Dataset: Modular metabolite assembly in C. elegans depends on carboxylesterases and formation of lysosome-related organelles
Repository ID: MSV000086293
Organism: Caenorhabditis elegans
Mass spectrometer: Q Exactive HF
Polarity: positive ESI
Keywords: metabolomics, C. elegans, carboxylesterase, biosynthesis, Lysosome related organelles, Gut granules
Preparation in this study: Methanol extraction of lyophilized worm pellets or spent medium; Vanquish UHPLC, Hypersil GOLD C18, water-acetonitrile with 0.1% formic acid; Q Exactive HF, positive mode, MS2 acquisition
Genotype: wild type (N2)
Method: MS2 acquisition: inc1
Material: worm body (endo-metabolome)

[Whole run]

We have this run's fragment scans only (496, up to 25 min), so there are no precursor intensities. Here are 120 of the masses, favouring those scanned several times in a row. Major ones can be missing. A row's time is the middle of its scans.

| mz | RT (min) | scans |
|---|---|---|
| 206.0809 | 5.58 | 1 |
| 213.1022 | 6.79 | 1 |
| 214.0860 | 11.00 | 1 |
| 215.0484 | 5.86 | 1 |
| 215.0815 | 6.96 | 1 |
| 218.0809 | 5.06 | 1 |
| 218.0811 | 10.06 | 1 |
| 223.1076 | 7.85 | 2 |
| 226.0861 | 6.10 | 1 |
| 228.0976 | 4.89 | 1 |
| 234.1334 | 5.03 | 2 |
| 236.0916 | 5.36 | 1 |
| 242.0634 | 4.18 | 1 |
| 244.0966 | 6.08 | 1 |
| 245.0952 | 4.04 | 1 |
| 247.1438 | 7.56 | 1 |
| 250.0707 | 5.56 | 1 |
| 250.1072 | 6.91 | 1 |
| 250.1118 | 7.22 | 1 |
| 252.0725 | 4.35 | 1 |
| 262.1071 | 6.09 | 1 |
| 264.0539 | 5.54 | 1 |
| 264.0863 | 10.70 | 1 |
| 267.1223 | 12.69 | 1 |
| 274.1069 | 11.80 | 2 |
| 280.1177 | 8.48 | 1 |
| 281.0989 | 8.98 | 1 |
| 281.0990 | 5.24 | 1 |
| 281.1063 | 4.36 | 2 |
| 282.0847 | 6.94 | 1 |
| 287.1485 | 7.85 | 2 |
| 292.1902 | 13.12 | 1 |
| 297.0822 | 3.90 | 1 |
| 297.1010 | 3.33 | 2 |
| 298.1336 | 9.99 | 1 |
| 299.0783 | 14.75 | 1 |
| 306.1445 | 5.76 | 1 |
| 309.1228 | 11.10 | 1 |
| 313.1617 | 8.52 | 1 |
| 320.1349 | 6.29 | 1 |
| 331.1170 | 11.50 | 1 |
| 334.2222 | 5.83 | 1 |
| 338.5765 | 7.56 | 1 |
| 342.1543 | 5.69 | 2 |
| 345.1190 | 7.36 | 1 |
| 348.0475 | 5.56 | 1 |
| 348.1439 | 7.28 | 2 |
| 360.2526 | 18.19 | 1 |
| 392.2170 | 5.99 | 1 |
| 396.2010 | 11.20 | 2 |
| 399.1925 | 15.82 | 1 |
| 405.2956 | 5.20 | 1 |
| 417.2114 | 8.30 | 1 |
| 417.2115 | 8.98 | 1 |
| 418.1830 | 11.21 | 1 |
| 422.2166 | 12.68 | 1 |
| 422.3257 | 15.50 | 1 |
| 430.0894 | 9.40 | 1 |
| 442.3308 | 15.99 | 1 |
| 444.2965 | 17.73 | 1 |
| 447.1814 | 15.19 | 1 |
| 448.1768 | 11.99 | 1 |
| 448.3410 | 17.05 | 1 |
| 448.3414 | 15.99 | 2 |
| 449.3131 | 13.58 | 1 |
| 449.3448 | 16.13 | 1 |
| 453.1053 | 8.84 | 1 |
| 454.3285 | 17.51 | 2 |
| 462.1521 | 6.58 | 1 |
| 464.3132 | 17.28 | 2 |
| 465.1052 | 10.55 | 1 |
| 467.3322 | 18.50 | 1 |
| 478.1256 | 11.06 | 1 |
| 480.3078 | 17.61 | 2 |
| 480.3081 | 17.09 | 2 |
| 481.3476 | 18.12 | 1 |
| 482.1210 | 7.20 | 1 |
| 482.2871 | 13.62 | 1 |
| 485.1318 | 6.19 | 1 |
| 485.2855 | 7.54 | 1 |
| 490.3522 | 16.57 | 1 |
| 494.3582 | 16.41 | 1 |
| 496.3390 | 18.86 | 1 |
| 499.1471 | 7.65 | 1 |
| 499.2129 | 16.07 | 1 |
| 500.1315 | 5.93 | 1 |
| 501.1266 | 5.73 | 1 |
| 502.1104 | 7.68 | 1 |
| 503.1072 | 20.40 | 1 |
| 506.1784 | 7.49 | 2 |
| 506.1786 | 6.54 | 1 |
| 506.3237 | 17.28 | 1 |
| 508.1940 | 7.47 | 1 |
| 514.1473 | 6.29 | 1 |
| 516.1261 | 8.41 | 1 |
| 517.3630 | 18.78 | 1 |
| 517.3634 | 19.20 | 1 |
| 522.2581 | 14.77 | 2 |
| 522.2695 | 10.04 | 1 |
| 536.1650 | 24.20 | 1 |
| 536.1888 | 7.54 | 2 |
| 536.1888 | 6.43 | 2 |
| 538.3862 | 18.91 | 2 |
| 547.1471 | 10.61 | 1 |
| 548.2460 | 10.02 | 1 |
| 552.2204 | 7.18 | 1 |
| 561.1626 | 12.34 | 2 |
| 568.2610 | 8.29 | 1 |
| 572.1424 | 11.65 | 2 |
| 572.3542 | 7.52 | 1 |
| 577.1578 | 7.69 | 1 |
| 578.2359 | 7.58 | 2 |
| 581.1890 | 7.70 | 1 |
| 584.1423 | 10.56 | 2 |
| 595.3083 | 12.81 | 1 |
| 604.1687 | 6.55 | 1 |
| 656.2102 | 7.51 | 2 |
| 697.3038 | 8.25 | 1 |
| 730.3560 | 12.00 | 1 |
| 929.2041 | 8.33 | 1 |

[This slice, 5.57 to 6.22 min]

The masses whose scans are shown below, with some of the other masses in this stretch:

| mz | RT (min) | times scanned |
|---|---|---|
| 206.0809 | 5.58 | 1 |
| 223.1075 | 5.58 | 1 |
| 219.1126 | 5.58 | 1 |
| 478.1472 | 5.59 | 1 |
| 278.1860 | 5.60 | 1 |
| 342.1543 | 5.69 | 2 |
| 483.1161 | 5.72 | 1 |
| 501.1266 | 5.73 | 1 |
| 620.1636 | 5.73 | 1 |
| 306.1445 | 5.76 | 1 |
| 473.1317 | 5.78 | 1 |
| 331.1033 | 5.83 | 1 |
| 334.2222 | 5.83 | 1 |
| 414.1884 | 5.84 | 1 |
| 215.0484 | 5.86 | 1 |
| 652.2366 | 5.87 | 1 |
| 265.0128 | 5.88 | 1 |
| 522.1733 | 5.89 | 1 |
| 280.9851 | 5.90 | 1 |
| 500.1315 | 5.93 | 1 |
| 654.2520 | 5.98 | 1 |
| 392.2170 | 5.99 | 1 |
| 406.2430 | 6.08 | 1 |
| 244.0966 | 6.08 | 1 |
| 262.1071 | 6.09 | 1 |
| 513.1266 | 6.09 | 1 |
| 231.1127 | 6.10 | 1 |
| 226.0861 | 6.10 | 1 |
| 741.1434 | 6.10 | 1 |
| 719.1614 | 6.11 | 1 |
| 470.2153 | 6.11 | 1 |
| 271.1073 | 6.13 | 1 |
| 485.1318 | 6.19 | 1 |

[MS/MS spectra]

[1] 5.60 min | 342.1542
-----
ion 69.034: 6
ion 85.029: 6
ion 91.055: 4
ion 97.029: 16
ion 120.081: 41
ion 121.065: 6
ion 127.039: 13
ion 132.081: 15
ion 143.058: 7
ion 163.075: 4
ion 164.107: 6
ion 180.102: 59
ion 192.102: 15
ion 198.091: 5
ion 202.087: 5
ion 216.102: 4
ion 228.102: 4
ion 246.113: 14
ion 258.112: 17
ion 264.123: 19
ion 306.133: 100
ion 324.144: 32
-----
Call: C16H24NO7+; most likely C16H23NO7 as [M+H]+. No structure assigned. Estimated probability 0.99. Class: Carboxylic acids and derivatives.
Structure candidates for C16H23NO7 [M+H]+, most likely first: COC(=O)C(Cc1ccccc1)NCC(=O)C(O)C(O)C(O)CO (20%); COC(=O)C(Cc1ccccc1)NCC1(O)OC(CO)C(O)C1O (in silico) (6%); other (74%)
Peaks: 246.113 C14H16NO3+; 228.102 C14H14NO2+; 198.091 C13H12NO+; 192.102 C11H14NO2+; 180.102 C10H14NO2+; 164.107 C10H14NO+; 163.075 C10H11O2+; 132.081 C9H10N+; 127.039 C6H7O3+; 121.065 C8H9O+; 120.081 C8H10N+; 97.029 C5H5O2+; 91.055 C7H7+; 85.029 C4H5O2+; 69.034 C4H5O+

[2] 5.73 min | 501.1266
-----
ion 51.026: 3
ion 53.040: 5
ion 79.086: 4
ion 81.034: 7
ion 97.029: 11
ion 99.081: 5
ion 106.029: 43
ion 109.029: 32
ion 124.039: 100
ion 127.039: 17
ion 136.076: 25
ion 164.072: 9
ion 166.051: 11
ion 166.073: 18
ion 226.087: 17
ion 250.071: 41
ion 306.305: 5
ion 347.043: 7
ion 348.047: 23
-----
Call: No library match. No formula scored well. Small ions: 127.039 C6H7O3+, 124.039 C6H6NO2+, 109.029 C6H5O2+, 97.029 C5H5O2+, 81.034 C5H5O+.

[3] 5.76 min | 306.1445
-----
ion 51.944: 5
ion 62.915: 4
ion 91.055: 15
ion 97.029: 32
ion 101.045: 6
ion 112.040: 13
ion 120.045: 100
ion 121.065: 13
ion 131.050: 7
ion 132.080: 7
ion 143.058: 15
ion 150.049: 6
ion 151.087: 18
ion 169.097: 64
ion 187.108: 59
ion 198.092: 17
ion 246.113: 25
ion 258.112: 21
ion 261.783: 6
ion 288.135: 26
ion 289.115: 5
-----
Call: C15H20N3O4+; most likely C15H19N3O4 as [M+H]+. No structure assigned. Estimated probability 0.72.
Structure candidates for C15H19N3O4 [M+H]+, most likely first: O=C(NNC(=O)C1CCCCC1C(=O)O)Nc1ccccc1 (17%); other (83%)
Peaks: 288.135 C15H18N3O3+ (loss of H2O); 246.113 C14H16NO3+ (loss of CH4N2O); 198.092 C13H12NO+; 187.108 C8H15N2O3+; 169.097 C8H13N2O2+; 151.087 C8H11N2O+; 131.050 C9H7O+; 121.065 C8H9O+; 120.045 C7H6NO+; 112.040 C5H6NO2+; 97.029 C5H5O2+; 91.055 C7H7+

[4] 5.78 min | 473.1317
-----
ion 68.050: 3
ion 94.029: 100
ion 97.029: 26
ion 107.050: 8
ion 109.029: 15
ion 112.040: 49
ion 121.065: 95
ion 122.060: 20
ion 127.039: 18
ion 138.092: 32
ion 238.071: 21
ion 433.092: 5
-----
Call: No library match. Ranked ion formulas (unconfirmed): C24H22N2NaO7+ 0.37. Small ions: 138.092 C8H12NO+, 122.060 C7H8NO+, 121.065 C8H9O+, 112.040 C5H6NO2+, 109.029 C6H5O2+, 107.050 C7H7O+, 97.029 C5H5O2+, 94.029 C5H4NO+.

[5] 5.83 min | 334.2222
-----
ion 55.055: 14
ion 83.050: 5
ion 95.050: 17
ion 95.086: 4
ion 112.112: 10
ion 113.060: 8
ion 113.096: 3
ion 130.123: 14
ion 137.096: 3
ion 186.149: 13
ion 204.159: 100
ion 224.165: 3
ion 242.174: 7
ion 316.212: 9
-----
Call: C16H32NO6+; most likely C16H31NO6 as [M+H]+. No structure assigned. Estimated probability 0.94.
Peaks: 316.212 C16H30NO5+ (loss of H2O); 204.159 C10H22NO3+; 186.149 C10H20NO2+; 130.123 C7H16NO+; 113.060 C6H9O2+; 112.112 C7H14N+; 95.050 C6H7O+; 83.050 C5H7O+; 55.055 C4H7+

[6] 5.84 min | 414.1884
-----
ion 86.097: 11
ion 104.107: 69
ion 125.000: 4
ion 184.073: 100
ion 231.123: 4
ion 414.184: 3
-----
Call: A weak lead: LPC 8:1;O2, C16H32NO9P, [M+H]+. Estimated probability 0.68.
Peaks: 231.123 C11H19O5+; 184.073 C5H15NO4P+; 104.107 C5H14NO+; 86.097 C5H12N+

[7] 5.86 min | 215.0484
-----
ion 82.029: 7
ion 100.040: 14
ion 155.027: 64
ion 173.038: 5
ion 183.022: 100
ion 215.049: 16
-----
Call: C8H11N2O3S+; most likely C8H10N2O3S as [M+H]+. No structure assigned. Estimated probability 1.00.
Structure candidates for C8H10N2O3S [M+H]+, most likely first: methyl 2-(2-methylsulfanyl-6-oxo-1H-pyrimidin-5-yl)acetate, COC(=O)Cc1cnc(SC)[nH]c1=O (10%); methyl 2-(4-methoxypyrimidin-2-yl)sulfanylacetate, COC(=O)CSc1nccc(OC)n1 (3%); other (87%)
Peaks: 215.049 C8H11N2O3S+ precursor; 183.022 C7H7N2O2S+ (loss of CH4O); 173.038 C6H9N2O2S+ (loss of C2H2O); 155.027 C6H7N2OS+ (loss of C2H4O2); 100.040 C4H6NO2+; 82.029 C4H4NO+

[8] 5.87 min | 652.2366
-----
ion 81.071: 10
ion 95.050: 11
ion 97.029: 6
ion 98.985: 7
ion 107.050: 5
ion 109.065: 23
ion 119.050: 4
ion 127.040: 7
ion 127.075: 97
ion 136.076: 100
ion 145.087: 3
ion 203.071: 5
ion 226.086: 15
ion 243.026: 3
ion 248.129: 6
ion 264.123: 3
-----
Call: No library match. No formula scored well. Small ions: 127.075 C7H11O2+, 127.040 C6H7O3+, 109.065 C7H9O+, 97.029 C5H5O2+, 95.050 C6H7O+, 81.071 C6H9+.

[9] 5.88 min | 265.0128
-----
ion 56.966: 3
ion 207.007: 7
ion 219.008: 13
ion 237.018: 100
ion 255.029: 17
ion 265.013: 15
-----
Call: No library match. Ranked ion formulas (unconfirmed): C7H9N2O7S+ 0.82. The first would be C7H8N2O7S as [M+H]+. Assuming C7H9N2O7S+: fragment formulas: 237.018 C6H9N2O6S+, 219.008 C6H7N2O5S+, 207.007 C5H7N2O5S+. Neutral losses: CO to 237.018, CH2O2 to 219.008.

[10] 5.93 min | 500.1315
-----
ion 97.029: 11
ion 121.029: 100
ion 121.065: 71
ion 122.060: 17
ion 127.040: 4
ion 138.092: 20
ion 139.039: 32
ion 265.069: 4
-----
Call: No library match. Ranked ion formulas (unconfirmed): C26H23NNaO8+ 0.51; C26H21F3NO6+ 0.20. The first would be C26H23NO8 as [M+Na]+. Assuming C26H23NNaO8+: assigned product ions: 265.069 C11H14NaO6+, 139.039 C7H7O3+, 138.092 C8H12NO+, 122.060 C7H8NO+, 121.065 C8H9O+, 121.029 C7H5O2+, 97.029 C5H5O2+.

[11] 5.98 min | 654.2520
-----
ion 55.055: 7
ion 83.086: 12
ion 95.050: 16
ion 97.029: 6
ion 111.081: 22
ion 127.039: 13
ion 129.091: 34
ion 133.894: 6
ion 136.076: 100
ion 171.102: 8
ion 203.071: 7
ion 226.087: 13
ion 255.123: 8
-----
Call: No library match. No formula scored well. Small ions: 136.076 C8H10NO+, 129.091 C7H13O2+, 127.039 C6H7O3+, 111.081 C7H11O+, 97.029 C5H5O2+, 95.050 C6H7O+, 83.086 C6H11+. Possible markers: 136.076 (tyrosine immonium).

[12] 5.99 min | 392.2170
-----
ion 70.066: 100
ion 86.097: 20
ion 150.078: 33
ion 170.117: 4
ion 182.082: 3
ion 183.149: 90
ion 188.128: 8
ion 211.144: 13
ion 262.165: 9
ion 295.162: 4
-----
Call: C20H30N3O5+; most likely C20H29N3O5 as [M+H]+. No structure assigned. Estimated probability 0.95.
Structure candidates for C20H29N3O5 [M+H]+, most likely first: Pro-Ile-Tyr, CCC(C)C(NC(=O)C1CCCN1)C(=O)NC(Cc1ccc(O)cc1)C(=O)O (25%); Pro-Leu-Tyr, CC(C)CC(NC(=O)C1CCCN1)C(=O)NC(Cc1ccc(O)cc1)C(=O)O (6%); other (69%)
Peaks: 262.165 C12H24NO5+; 211.144 C11H19N2O2+; 188.128 C9H18NO3+; 183.149 C10H19N2O+; 150.078 C5H12NO4+; 86.097 C5H12N+; 70.066 C4H8N+

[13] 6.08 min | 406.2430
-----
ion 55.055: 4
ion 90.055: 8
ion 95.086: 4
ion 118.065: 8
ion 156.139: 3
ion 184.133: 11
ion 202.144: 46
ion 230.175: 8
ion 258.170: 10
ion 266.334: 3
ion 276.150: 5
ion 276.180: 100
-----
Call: C19H36NO8+; most likely C19H35NO8 as [M+H]+. No structure assigned.

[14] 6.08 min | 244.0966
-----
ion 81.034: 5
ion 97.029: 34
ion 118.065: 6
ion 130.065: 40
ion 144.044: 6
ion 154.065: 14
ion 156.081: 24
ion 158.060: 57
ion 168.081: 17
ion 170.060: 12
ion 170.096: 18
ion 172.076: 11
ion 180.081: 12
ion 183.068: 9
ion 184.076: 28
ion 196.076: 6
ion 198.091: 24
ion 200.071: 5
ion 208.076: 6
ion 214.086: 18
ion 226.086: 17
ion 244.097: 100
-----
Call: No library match. Ranked ion formulas (unconfirmed): C14H14NO3+ 0.94. The first would be C14H13NO3 as [M+H]+. Assuming C14H14NO3+: peaks explained: 214.086 C13H12NO2+, 208.076 C14H10NO+, 200.071 C12H10NO2+, 198.091 C13H12NO+, 196.076 C13H10NO+, 184.076 C12H10NO+, 180.081 C13H10N+, 172.076 C11H10NO+, 170.096 C12H12N+, 170.060 C11H8NO+, 168.081 C12H10N+, 158.060 C10H8NO+, 156.081 C11H10N+, 154.065 C11H8N+, 144.044 C9H6NO+, 130.065 C9H8N+, 118.065 C8H8N+, 97.029 C5H5O2+, 81.034 C5H5O+. Neutral losses: CH2O to 214.086, CH2O2 to 198.091, C2H4O2 to 184.076, C2H2O3 to 170.096.

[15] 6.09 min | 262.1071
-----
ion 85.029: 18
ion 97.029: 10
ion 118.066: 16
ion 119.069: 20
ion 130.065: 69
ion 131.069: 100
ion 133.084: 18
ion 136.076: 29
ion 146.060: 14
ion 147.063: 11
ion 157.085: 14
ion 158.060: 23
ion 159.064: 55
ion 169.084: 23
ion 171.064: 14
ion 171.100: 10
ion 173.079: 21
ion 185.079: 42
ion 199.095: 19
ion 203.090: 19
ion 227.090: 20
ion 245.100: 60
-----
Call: The ion is C14H16NO4+. This ion alone may not settle the call.

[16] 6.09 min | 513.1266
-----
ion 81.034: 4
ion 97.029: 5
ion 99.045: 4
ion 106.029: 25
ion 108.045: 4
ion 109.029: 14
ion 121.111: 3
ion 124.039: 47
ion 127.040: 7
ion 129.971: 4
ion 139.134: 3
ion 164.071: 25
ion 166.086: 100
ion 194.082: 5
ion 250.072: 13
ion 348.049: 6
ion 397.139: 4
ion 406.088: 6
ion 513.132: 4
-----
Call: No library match. Ranked ion formulas (unconfirmed): C26H22N2NaO8+ 0.28. Small ions: 127.040 C6H7O3+, 124.039 C6H6NO2+, 109.029 C6H5O2+, 97.029 C5H5O2+.

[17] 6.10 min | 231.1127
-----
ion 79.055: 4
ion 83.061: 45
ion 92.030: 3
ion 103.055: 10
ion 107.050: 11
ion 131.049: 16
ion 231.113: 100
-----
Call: C13H15N2O2+; most likely C13H14N2O2 as [M+H]+. No structure assigned. Estimated probability 0.80.
Structure candidates for C13H14N2O2 [M+H]+, most likely first: 2-(4-methylimidazol-1-yl)-3-phenylpropanoic acid, Cc1cn(C(Cc2ccccc2)C(=O)O)cn1 (41%); 2-(5-methylimidazol-1-yl)-3-phenylpropanoic acid, Cc1cncn1C(Cc1ccccc1)C(=O)O (11%); 2-(2-methylimidazol-1-yl)-3-phenylpropanoic acid, Cc1nccn1C(Cc1ccccc1)C(=O)O (7%); other (41%)
Peaks: 231.113 C13H15N2O2+ precursor; 131.049 C9H7O+; 107.050 C7H7O+; 103.055 C8H7+; 83.061 C4H7N2+; 79.055 C6H7+

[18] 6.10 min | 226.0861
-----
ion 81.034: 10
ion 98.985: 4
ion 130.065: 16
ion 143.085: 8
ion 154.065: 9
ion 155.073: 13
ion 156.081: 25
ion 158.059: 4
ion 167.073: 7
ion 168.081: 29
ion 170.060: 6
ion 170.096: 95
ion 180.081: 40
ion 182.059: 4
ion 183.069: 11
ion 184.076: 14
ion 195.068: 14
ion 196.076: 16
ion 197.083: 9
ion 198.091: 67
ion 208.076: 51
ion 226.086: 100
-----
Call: The ion is C14H12NO2+. Estimated probability 1.00. Class: Indoles and derivatives.
Peaks: 226.086 C14H12NO2+ precursor; 208.076 C14H10NO+ (loss of H2O); 198.091 C13H12NO+ (loss of CO); 196.076 C13H10NO+ (loss of CH2O); 195.068 C13H9NO+•; 184.076 C12H10NO+ (loss of C2H2O); 183.069 C12H9NO+•; 180.081 C13H10N+ (loss of CH2O2); 170.096 C12H12N+ (loss of C2O2); 168.081 C12H10N+ (loss of C2H2O2); 156.081 C11H10N+ (loss of C3H2O2); 155.073 C11H9N+•; 154.065 C11H8N+ (loss of C3H4O2); 143.085 C11H11+ (loss of C3HNO2); 130.065 C9H8N+ (loss of C5H4O2); 81.034 C5H5O+

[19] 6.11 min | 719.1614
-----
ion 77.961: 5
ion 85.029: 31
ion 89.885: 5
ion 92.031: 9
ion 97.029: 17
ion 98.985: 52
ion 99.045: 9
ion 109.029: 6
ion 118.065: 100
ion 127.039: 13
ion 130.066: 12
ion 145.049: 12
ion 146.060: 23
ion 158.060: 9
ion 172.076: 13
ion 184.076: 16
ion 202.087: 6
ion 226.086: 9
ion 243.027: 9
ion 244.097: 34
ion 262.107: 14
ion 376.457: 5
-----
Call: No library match. No formula scored well. Small ions: 130.066 C9H8N+, 127.039 C6H7O3+, 118.065 C8H8N+, 109.029 C6H5O2+, 99.045 C5H7O2+, 97.029 C5H5O2+, 85.029 C4H5O2+.

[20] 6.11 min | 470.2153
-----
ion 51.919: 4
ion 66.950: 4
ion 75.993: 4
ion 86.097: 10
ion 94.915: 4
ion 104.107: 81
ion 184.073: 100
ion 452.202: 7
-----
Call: C19H37NO10P+; most likely C19H36NO10P as [M+H]+. No structure assigned. Estimated probability 0.83. Class: Glycerophospholipids.
Peaks: 184.073 C5H15NO4P+; 104.107 C5H14NO+; 86.097 C5H12N+

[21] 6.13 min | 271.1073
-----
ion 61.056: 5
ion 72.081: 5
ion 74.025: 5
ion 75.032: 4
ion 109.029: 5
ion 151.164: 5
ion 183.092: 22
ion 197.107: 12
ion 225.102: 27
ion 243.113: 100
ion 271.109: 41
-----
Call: C15H15N2O3+; most likely C15H14N2O3 as [M+H]+. No structure assigned. Estimated probability 0.88.
Peaks: 271.109 C15H15N2O3+ precursor; 243.113 C14H15N2O2+ (loss of CO); 225.102 C14H13N2O+ (loss of CH2O2); 197.107 C13H13N2+ (loss of C2H2O3); 183.092 C12H11N2+ (loss of C3H4O3); 109.029 C6H5O2+

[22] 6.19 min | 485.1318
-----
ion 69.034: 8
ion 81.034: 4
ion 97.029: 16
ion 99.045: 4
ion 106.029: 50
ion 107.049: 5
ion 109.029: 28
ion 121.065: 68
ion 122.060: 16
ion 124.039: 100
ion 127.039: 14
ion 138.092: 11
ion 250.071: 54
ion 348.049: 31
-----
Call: C20H26N2O10P+; most likely C20H25N2O10P as [M+H]+. No structure assigned. Estimated probability 0.97.
Structure candidates for C20H25N2O10P [M+H]+, most likely first: NCCc1ccc(OC2OC(CO)C(O)C(OP(=O)(O)O)C2OC(=O)c2cccnc2)cc1 (23%); NCCc1ccc(OC2OC(COC(=O)c3cccnc3)C(O)C(OP(=O)(O)O)C2O)cc1 (in silico) (9%); other (68%)
Peaks: 348.049 C12H15NO9P+; 250.071 C12H12NO5+; 138.092 C8H12NO+; 127.039 C6H7O3+; 124.039 C6H6NO2+; 122.060 C7H8NO+; 121.065 C8H9O+; 109.029 C6H5O2+; 107.049 C7H7O+; 106.029 C6H4NO+; 99.045 C5H7O2+; 97.029 C5H5O2+; 81.034 C5H5O+; 69.034 C4H5O+

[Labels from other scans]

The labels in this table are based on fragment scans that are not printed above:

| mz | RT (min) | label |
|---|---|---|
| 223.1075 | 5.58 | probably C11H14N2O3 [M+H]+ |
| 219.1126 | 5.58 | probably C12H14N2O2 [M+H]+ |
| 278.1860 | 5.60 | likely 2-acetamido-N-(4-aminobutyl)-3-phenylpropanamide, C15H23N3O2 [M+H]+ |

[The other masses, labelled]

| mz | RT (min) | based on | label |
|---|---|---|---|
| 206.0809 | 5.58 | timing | probably [M+H-NH3]+ of the molecule that gives 223.1075 (C11H14N2O3) |
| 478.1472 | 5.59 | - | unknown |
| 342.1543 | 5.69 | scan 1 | probably C16H23NO7 [M+H]+ |
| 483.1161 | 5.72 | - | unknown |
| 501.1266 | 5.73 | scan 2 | unknown |
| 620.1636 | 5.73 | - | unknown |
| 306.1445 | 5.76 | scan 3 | probably C15H19N3O4 [M+H]+ |
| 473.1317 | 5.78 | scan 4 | unknown |
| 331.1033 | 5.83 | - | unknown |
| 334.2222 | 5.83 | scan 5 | probably C16H31NO6 [M+H]+ |
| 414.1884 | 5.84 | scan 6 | tentatively LPC 8:1;O2, C16H32NO9P [M+H]+ |
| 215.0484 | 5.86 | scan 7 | probably C8H10N2O3S [M+H]+ |
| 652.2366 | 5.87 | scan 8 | unknown |
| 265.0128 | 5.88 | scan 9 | unknown |
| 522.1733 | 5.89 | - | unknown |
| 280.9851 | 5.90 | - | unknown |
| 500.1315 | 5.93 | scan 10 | unknown |
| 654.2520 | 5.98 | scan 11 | unknown |
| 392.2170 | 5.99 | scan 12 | probably C20H29N3O5 [M+H]+ |
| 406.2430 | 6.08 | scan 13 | probably C19H35NO8 [M+H]+ |
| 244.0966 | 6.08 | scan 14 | unknown |
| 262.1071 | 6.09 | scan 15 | probably C14H16NO4+ |
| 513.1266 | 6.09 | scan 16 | unknown |
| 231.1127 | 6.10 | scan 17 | probably C13H14N2O2 [M+H]+ |
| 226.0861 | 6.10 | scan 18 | C14H12NO2+ |
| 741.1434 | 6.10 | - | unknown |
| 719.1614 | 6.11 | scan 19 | unknown |
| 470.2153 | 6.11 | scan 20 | probably C19H36NO10P [M+H]+ |
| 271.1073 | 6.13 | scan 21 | probably C15H14N2O3 [M+H]+ |
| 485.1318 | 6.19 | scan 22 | probably C20H25N2O10P [M+H]+ |

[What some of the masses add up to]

- At 5.58 min, 2 masses probably come from one molecule, C11H14N2O3: 223.1075 [M+H]+ and 206.0809 [M+H-NH3]+.